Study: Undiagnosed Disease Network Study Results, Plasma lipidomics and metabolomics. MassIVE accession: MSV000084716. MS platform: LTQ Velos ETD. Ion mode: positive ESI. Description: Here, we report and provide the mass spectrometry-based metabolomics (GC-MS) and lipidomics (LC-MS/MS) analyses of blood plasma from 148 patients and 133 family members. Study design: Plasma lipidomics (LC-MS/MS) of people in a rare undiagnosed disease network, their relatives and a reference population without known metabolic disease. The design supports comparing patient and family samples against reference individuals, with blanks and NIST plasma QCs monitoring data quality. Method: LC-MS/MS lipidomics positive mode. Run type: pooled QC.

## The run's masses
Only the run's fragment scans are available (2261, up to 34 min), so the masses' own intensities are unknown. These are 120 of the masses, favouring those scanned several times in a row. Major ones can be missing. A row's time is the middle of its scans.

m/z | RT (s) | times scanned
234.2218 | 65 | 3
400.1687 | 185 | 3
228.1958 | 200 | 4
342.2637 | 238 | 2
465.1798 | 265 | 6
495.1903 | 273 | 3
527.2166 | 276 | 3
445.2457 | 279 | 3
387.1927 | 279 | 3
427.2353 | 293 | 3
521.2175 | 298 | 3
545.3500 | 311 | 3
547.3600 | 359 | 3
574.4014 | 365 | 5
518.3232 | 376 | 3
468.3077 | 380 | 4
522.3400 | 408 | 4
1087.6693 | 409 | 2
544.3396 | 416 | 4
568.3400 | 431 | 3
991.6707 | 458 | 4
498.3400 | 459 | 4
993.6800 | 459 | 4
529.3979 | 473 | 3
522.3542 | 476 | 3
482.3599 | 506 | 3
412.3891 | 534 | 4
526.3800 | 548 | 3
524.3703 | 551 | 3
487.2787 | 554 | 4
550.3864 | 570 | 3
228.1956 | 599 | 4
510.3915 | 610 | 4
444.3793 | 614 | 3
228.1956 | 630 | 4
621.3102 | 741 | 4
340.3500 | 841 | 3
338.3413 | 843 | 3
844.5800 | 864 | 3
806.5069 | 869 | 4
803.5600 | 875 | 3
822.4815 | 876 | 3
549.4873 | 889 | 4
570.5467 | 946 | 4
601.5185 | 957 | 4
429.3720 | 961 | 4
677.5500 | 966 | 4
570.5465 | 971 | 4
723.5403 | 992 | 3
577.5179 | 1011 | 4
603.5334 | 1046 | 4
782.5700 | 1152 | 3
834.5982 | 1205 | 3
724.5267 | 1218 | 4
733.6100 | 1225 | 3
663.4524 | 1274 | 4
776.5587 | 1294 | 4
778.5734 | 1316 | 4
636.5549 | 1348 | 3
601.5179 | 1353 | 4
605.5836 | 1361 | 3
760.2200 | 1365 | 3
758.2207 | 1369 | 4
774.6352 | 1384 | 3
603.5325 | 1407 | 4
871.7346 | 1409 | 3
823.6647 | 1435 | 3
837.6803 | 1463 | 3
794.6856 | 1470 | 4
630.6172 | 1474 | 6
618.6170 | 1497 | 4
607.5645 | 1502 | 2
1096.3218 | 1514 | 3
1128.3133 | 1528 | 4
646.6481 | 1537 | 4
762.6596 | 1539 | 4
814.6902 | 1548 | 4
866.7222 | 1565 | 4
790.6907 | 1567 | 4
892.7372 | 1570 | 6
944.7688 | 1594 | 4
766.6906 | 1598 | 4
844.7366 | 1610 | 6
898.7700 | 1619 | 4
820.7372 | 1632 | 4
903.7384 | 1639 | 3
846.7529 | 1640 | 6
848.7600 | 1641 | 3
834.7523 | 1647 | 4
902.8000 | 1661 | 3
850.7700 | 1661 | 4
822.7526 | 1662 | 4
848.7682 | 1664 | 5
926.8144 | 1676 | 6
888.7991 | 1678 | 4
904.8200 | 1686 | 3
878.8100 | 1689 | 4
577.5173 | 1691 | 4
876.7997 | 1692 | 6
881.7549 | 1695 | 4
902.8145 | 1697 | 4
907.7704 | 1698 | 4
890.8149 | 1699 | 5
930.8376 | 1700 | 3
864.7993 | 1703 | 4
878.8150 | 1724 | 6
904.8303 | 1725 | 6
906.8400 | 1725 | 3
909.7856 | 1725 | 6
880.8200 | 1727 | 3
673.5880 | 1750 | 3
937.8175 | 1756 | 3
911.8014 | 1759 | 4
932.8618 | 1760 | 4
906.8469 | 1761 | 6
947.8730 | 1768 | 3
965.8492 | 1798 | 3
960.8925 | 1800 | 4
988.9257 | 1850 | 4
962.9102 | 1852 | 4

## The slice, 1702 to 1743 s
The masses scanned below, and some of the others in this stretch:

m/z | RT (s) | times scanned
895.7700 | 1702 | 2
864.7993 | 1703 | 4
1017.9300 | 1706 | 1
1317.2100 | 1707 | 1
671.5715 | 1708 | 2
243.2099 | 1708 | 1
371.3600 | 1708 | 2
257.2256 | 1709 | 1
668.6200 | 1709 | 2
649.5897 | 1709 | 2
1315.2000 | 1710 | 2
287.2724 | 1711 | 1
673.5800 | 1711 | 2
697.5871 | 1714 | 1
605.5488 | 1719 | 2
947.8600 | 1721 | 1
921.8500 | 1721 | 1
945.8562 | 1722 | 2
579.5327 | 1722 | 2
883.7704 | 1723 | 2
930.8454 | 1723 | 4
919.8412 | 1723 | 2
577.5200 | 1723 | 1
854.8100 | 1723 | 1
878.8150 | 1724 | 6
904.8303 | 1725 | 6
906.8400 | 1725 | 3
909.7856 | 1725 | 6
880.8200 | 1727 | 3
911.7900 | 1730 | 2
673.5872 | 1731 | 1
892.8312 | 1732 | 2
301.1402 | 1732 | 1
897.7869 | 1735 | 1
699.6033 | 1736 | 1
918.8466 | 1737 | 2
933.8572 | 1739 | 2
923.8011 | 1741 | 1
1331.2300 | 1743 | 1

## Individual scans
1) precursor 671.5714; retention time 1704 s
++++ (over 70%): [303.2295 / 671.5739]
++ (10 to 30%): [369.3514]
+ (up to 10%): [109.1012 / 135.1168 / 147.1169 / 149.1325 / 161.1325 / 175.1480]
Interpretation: Tentatively the lipid CE 18:2 (C45H76O2, [M+Na]+).
Peak assignments: m/z 147.1169 C11H15+; m/z 161.1325 C12H17+; m/z 303.2295 C18H32NaO2+; m/z 369.3514 C27H45+; m/z 671.5739 precursor

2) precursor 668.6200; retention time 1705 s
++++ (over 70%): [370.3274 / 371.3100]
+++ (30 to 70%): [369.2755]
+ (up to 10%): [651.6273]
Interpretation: Ion formula probably C41H82NO5+. A better scan would help confirm this. Much of the strong signal is not assigned to this ion.

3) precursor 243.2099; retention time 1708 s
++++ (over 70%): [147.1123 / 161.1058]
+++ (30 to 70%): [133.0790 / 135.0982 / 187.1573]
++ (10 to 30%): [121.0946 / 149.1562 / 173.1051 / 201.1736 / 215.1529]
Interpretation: Composition C18H27+; not identified further. A better scan would help confirm this. Much of the strong signal is not assigned to this ion.

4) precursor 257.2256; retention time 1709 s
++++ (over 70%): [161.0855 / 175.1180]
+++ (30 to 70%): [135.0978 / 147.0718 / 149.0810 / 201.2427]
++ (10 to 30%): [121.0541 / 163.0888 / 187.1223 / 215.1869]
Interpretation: Composition C19H29+; not identified further. A better scan would help confirm this. Much of the strong signal is not assigned to this ion.

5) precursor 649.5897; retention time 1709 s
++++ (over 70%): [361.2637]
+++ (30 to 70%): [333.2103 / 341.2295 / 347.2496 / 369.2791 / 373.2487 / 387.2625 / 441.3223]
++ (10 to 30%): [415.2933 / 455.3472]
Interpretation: Comes out with scan 1, and together they fit one molecule, C45H76O2, as [M+Na]+ there and [M+H]+ here. That would make the ion C45H77O2+.

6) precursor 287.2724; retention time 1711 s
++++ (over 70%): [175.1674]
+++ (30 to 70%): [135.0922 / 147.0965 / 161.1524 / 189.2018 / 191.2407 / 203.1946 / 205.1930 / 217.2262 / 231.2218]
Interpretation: Composition C21H35+; not identified further. A better scan would help confirm this. Much of the strong signal is not assigned to this ion.

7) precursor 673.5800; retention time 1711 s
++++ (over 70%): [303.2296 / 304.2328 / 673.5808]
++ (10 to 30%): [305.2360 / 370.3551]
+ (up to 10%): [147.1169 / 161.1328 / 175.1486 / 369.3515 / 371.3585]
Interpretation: Ion formula probably C45H76NaO2+. What was isolated is the M+2 isotope of that ion.

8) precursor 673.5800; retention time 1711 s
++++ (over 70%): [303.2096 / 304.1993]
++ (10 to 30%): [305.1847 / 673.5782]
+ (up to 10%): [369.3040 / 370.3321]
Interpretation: Ion formula probably C45H76NaO2+. What was isolated is the M+2 isotope of that ion.

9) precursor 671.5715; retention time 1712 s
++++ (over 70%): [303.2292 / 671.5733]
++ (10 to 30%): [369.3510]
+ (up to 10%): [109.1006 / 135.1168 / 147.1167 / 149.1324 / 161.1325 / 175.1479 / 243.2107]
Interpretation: Tentatively the lipid CE 18:2 (C45H76O2, [M+Na]+).
Peak assignments: m/z 147.1167 C11H15+; m/z 161.1325 C12H17+; m/z 303.2292 C18H32NaO2+; m/z 369.3510 C27H45+; m/z 671.5733 precursor

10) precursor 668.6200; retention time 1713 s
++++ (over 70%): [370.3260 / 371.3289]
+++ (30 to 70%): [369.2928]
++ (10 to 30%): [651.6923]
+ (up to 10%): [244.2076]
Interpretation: Ion formula probably C41H82NO5+. A better scan would help confirm this. Much of the strong signal is not assigned to this ion.

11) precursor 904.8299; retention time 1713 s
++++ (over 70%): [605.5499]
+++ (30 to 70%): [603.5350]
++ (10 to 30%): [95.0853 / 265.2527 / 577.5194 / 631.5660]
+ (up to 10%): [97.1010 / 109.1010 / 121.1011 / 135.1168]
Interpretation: Lipid: TG 54:2 (C57H106O6, [M+NH4]+).
Peak assignments: m/z 95.0853 C7H11+; m/z 97.1010 C7H13+; m/z 109.1010 C8H13+; m/z 121.1011 C9H13+; m/z 135.1168 C10H15+; m/z 265.2527 C18H33O+; m/z 577.5194 C37H69O4+; m/z 603.5350 C39H71O4+; m/z 605.5499 C39H73O4+; m/z 631.5660 C41H75O4+

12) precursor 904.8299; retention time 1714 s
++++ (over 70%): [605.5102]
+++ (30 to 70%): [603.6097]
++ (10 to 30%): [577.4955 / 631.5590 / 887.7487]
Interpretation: Ion formula probably C57H110NO6+. A better scan would help confirm this.

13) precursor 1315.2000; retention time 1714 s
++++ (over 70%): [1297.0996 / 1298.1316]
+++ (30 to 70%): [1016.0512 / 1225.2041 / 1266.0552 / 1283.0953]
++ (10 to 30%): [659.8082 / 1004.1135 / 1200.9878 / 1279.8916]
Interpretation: Composition C90H156NO4+; not identified further. This ion alone may not settle the call.

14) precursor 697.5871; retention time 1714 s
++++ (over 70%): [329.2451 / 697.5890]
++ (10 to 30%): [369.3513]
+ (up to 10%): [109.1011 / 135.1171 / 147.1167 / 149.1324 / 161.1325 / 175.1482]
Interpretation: Tentatively the lipid CE 20:3 (C47H78O2, [M+Na]+).
Peak assignments: m/z 147.1167 C11H15+; m/z 161.1325 C12H17+; m/z 329.2451 C20H34NaO2+; m/z 369.3513 C27H45+; m/z 697.5890 precursor

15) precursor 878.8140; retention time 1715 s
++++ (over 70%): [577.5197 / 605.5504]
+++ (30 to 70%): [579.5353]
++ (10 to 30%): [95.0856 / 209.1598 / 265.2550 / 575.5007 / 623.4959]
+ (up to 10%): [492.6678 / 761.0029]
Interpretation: Lipid: TG 52:1 (C55H104O6, [M+NH4]+). Sum composition; the individual chains are not resolved.
Peak assignments: m/z 95.0856 C7H11+; m/z 577.5197 C37H69O4+; m/z 579.5353 C37H71O4+; m/z 605.5504 C39H73O4+

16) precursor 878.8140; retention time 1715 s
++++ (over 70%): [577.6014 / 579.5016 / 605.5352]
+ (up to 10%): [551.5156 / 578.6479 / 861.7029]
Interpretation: Ion formula probably C55H108NO6+.

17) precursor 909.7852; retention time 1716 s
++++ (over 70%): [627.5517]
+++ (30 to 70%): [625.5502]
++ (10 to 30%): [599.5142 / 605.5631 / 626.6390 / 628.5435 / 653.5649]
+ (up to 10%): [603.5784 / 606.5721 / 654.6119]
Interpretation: Elutes with scan 11, and together they fit one molecule, C57H106O6, as [M+NH4]+ there and [M+Na]+ here. So this ion is probably C57H106NaO6+.

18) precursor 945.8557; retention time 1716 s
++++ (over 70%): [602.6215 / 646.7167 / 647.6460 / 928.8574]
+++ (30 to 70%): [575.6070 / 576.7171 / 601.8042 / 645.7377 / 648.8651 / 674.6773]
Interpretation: Ion formula probably C59H113N2O6+. This ion alone may not settle the call.

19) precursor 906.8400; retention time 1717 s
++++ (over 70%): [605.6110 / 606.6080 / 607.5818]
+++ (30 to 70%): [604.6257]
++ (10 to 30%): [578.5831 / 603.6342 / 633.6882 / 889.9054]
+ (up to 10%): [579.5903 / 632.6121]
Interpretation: Ion formula probably C57H110NO6+. What was isolated is the M+2 isotope of that ion.

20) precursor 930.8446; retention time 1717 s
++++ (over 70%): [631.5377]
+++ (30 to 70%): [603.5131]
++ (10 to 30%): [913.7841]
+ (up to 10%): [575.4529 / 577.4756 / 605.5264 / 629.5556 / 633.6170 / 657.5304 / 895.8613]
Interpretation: Composition C59H112NO6+; not identified further. A better scan would help confirm this. Much of the strong signal is not assigned to this ion.

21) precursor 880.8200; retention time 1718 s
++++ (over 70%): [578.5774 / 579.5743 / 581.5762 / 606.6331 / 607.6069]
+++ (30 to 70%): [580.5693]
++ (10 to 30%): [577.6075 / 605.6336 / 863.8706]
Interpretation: Ion formula probably C55H108NO6+. What was isolated is the M+2 isotope of that ion.

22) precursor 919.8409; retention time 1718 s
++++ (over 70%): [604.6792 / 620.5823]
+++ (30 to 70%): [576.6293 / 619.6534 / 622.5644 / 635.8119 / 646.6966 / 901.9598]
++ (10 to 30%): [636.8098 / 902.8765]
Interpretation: Ion formula probably C57H111N2O6+. This ion alone may not settle the call.

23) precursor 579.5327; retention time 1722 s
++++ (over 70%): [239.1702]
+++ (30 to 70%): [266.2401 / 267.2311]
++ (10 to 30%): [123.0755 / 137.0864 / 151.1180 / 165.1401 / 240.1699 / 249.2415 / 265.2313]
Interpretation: Composition C37H71O4+; not identified further. A better scan would help confirm this.

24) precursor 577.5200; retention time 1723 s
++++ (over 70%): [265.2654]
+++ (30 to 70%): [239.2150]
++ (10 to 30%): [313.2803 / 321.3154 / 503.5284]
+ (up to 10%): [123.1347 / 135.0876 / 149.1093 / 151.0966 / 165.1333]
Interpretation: Ion formula probably C37H69O4+. A better scan would help confirm this.

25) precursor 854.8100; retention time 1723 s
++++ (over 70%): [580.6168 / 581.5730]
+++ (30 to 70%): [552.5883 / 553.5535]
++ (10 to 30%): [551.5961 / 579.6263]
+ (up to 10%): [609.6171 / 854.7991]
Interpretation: Ion formula probably C53H106NO6+. What was isolated is the M+2 isotope of that ion.

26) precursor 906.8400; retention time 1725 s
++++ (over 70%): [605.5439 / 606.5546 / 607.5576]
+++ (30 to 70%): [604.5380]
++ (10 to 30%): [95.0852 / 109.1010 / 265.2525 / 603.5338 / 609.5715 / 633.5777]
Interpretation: Ion formula probably C57H110NO6+. What was isolated is the M+2 isotope of that ion.

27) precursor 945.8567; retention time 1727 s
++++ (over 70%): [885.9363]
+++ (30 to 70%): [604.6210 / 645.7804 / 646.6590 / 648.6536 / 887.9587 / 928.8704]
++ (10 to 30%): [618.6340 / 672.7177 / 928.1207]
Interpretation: Ion formula probably C59H113N2O6+. This ion alone may not settle the call.

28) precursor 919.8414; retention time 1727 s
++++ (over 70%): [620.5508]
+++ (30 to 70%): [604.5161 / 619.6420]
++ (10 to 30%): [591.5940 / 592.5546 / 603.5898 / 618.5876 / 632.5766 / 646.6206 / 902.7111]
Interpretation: Ion formula probably C57H111N2O6+. This ion alone may not settle the call.

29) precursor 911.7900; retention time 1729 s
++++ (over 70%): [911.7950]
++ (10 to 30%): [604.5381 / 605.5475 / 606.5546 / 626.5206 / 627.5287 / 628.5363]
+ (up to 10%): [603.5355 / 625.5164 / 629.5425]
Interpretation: Ion formula probably C57H106NaO6+. What was isolated is the M+2 isotope of that ion.

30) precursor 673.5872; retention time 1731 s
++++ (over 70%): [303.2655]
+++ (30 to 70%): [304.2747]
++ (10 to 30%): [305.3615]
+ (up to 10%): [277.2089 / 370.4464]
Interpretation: Ion C45H78NaO2+, likely [M+Na]+ of C45H78O2; structure open. Class: Steroids and steroid derivatives. A better scan would help confirm this.
Peak assignments: m/z 303.2655 C19H36NaO+; m/z 304.2747 C21H36O+•

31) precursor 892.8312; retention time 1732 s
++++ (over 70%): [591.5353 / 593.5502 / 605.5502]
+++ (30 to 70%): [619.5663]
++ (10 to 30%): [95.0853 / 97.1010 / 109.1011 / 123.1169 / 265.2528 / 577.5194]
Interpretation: triacylglycerol; TG 53:1; C56H106O6; [M+NH4]+.
Peak assignments: m/z 95.0853 C7H11+; m/z 97.1010 C7H13+; m/z 109.1011 C8H13+; m/z 123.1169 C9H15+; m/z 265.2528 C18H33O+; m/z 577.5194 C37H69O4+; m/z 591.5353 C38H71O4+; m/z 593.5502 C38H73O4+; m/z 605.5502 C39H73O4+; m/z 619.5663 C40H75O4+

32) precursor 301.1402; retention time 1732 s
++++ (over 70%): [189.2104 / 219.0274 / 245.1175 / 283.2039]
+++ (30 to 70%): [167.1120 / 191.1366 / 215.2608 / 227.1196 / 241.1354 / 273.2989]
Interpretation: Ion formula probably C16H22NaO4+. Much of the strong signal is not assigned to this ion.

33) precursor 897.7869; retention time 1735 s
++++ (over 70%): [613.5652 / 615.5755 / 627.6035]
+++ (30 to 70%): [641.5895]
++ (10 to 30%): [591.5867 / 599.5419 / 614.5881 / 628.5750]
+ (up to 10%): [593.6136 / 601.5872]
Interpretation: Elutes with scan 31, and together they fit one molecule, C56H106O6, as [M+NH4]+ there and [M+Na]+ here. That would make the ion C56H106NaO6+.

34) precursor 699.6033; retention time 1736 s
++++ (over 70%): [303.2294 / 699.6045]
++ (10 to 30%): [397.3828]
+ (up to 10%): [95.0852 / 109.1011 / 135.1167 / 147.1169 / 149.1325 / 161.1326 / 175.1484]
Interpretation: Likely SE 29:1/18:2, CCCCCC=CCC=CCCCCCCCC(=O)OC1CCC2(C)C(=CCC3C2CCC2(C)C(C(C)CCC(CC)C(C)C)CCC32)C1 or a close isomer (C47H80O2, [M+Na]+). Class: Steroids and steroid derivatives.
Peak assignments: m/z 147.1169 C11H15+; m/z 161.1326 C12H17+; m/z 303.2294 C18H32NaO2+; m/z 397.3828 C29H49+; m/z 699.6045 precursor

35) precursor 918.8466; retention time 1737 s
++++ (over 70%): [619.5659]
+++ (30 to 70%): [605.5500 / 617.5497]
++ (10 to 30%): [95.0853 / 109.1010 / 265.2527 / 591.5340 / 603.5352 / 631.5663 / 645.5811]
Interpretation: triacylglycerol; TG 55:2; C58H108O6; [M+NH4]+. Sum composition; the individual chains are not resolved.
Peak assignments: m/z 95.0853 C7H11+; m/z 109.1010 C8H13+; m/z 265.2527 C18H33O+; m/z 591.5340 C38H71O4+; m/z 603.5352 C39H71O4+; m/z 605.5500 C39H73O4+; m/z 617.5497 C40H73O4+; m/z 619.5659 C40H75O4+; m/z 631.5663 C41H75O4+; m/z 645.5811 C42H77O4+

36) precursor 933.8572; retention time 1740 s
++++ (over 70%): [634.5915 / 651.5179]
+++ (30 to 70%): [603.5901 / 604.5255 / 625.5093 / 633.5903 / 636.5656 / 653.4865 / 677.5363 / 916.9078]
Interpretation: Ion formula probably C58H113N2O6+. A better scan would help confirm this.

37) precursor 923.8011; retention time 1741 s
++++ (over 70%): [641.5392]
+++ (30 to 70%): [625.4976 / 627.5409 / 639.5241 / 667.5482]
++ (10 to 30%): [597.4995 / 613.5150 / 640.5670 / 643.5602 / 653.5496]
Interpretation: Comes out with scan 35, and the two masses fit one molecule, C58H108O6, as [M+NH4]+ there and [M+Na]+ here. So this ion is probably C58H108NaO6+.

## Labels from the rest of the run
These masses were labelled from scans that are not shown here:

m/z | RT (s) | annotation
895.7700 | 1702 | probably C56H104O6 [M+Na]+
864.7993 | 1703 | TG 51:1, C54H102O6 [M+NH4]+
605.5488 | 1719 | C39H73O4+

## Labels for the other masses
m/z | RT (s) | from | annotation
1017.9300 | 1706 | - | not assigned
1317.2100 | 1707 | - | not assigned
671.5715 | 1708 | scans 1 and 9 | tentatively CE 18:2, C45H76O2 [M+Na]+
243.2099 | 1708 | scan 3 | probably C18H27+ (the spectrum may be mixed)
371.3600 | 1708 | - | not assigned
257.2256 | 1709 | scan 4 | probably C19H29+ (the spectrum may be mixed)
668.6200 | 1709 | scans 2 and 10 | tentatively C41H82NO5+ (the spectrum may be mixed)
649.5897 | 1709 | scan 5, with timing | probably [M+H]+ of the molecule that gives 671.5715 (tentatively CE 18:2)
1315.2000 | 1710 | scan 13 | probably C90H156NO4+
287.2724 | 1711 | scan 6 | probably C21H35+ (the spectrum may be mixed)
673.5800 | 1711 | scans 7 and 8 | perhaps an isotope peak of C45H76NaO2+
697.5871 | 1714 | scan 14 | tentatively CE 20:3, C47H78O2 [M+Na]+
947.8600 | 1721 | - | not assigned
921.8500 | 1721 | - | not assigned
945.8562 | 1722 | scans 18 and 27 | tentatively C59H113N2O6+
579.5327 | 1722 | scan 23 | probably C37H71O4+
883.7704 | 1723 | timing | probably [M+Na]+ of the molecule that gives 878.8150 (TG 52:1)
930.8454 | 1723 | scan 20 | probably C59H112NO6+ (the spectrum may be mixed)
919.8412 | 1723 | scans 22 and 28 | tentatively C57H111N2O6+
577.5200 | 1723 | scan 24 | tentatively C37H69O4+
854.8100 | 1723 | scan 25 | perhaps an isotope peak of C53H106NO6+
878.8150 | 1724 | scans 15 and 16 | TG 52:1, C55H104O6 [M+NH4]+
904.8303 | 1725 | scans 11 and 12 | TG 54:2, C57H106O6 [M+NH4]+
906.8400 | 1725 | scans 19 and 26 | perhaps an isotope peak of C57H110NO6+
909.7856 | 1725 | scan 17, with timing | probably [M+Na]+ of the molecule that gives 904.8303 (TG 54:2)
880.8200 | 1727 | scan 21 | perhaps an isotope peak of C55H108NO6+
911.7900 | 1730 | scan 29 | perhaps an isotope peak of C57H106NaO6+
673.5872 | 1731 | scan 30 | probably C45H78O2 [M+Na]+
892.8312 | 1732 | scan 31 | TG 53:1, C56H106O6 [M+NH4]+
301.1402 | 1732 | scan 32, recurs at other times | tentatively C16H22NaO4+ (the spectrum may be mixed) (perhaps background, or a peak's tail)
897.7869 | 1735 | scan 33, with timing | probably [M+Na]+ of the molecule that gives 892.8312 (TG 53:1)
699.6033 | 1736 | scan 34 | likely SE 29:1/18:2 or an isomer, C47H80O2 [M+Na]+
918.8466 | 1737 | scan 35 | TG 55:2, C58H108O6 [M+NH4]+
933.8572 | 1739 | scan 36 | tentatively C58H113N2O6+
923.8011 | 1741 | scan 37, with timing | probably [M+Na]+ of the molecule that gives 918.8466 (TG 55:2)
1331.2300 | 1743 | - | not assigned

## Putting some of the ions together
- At 1708 s, 2 masses probably come from one molecule, tentatively CE 18:2 (C45H76O2): 671.5715 [M+Na]+ and 649.5897 [M+H]+.
- At 1724 s, 2 masses probably come from one molecule, TG 52:1 (C55H104O6): 878.8150 [M+NH4]+ and 883.7704 [M+Na]+.
- At 1725 s, 2 masses probably come from one molecule, TG 54:2 (C57H106O6): 904.8303 [M+NH4]+ and 909.7856 [M+Na]+.
- At 1732 s, 2 masses probably come from one molecule, TG 53:1 (C56H106O6): 892.8312 [M+NH4]+ and 897.7869 [M+Na]+.
- At 1737 s, 2 masses probably come from one molecule, TG 55:2 (C58H108O6): 918.8466 [M+NH4]+ and 923.8011 [M+Na]+.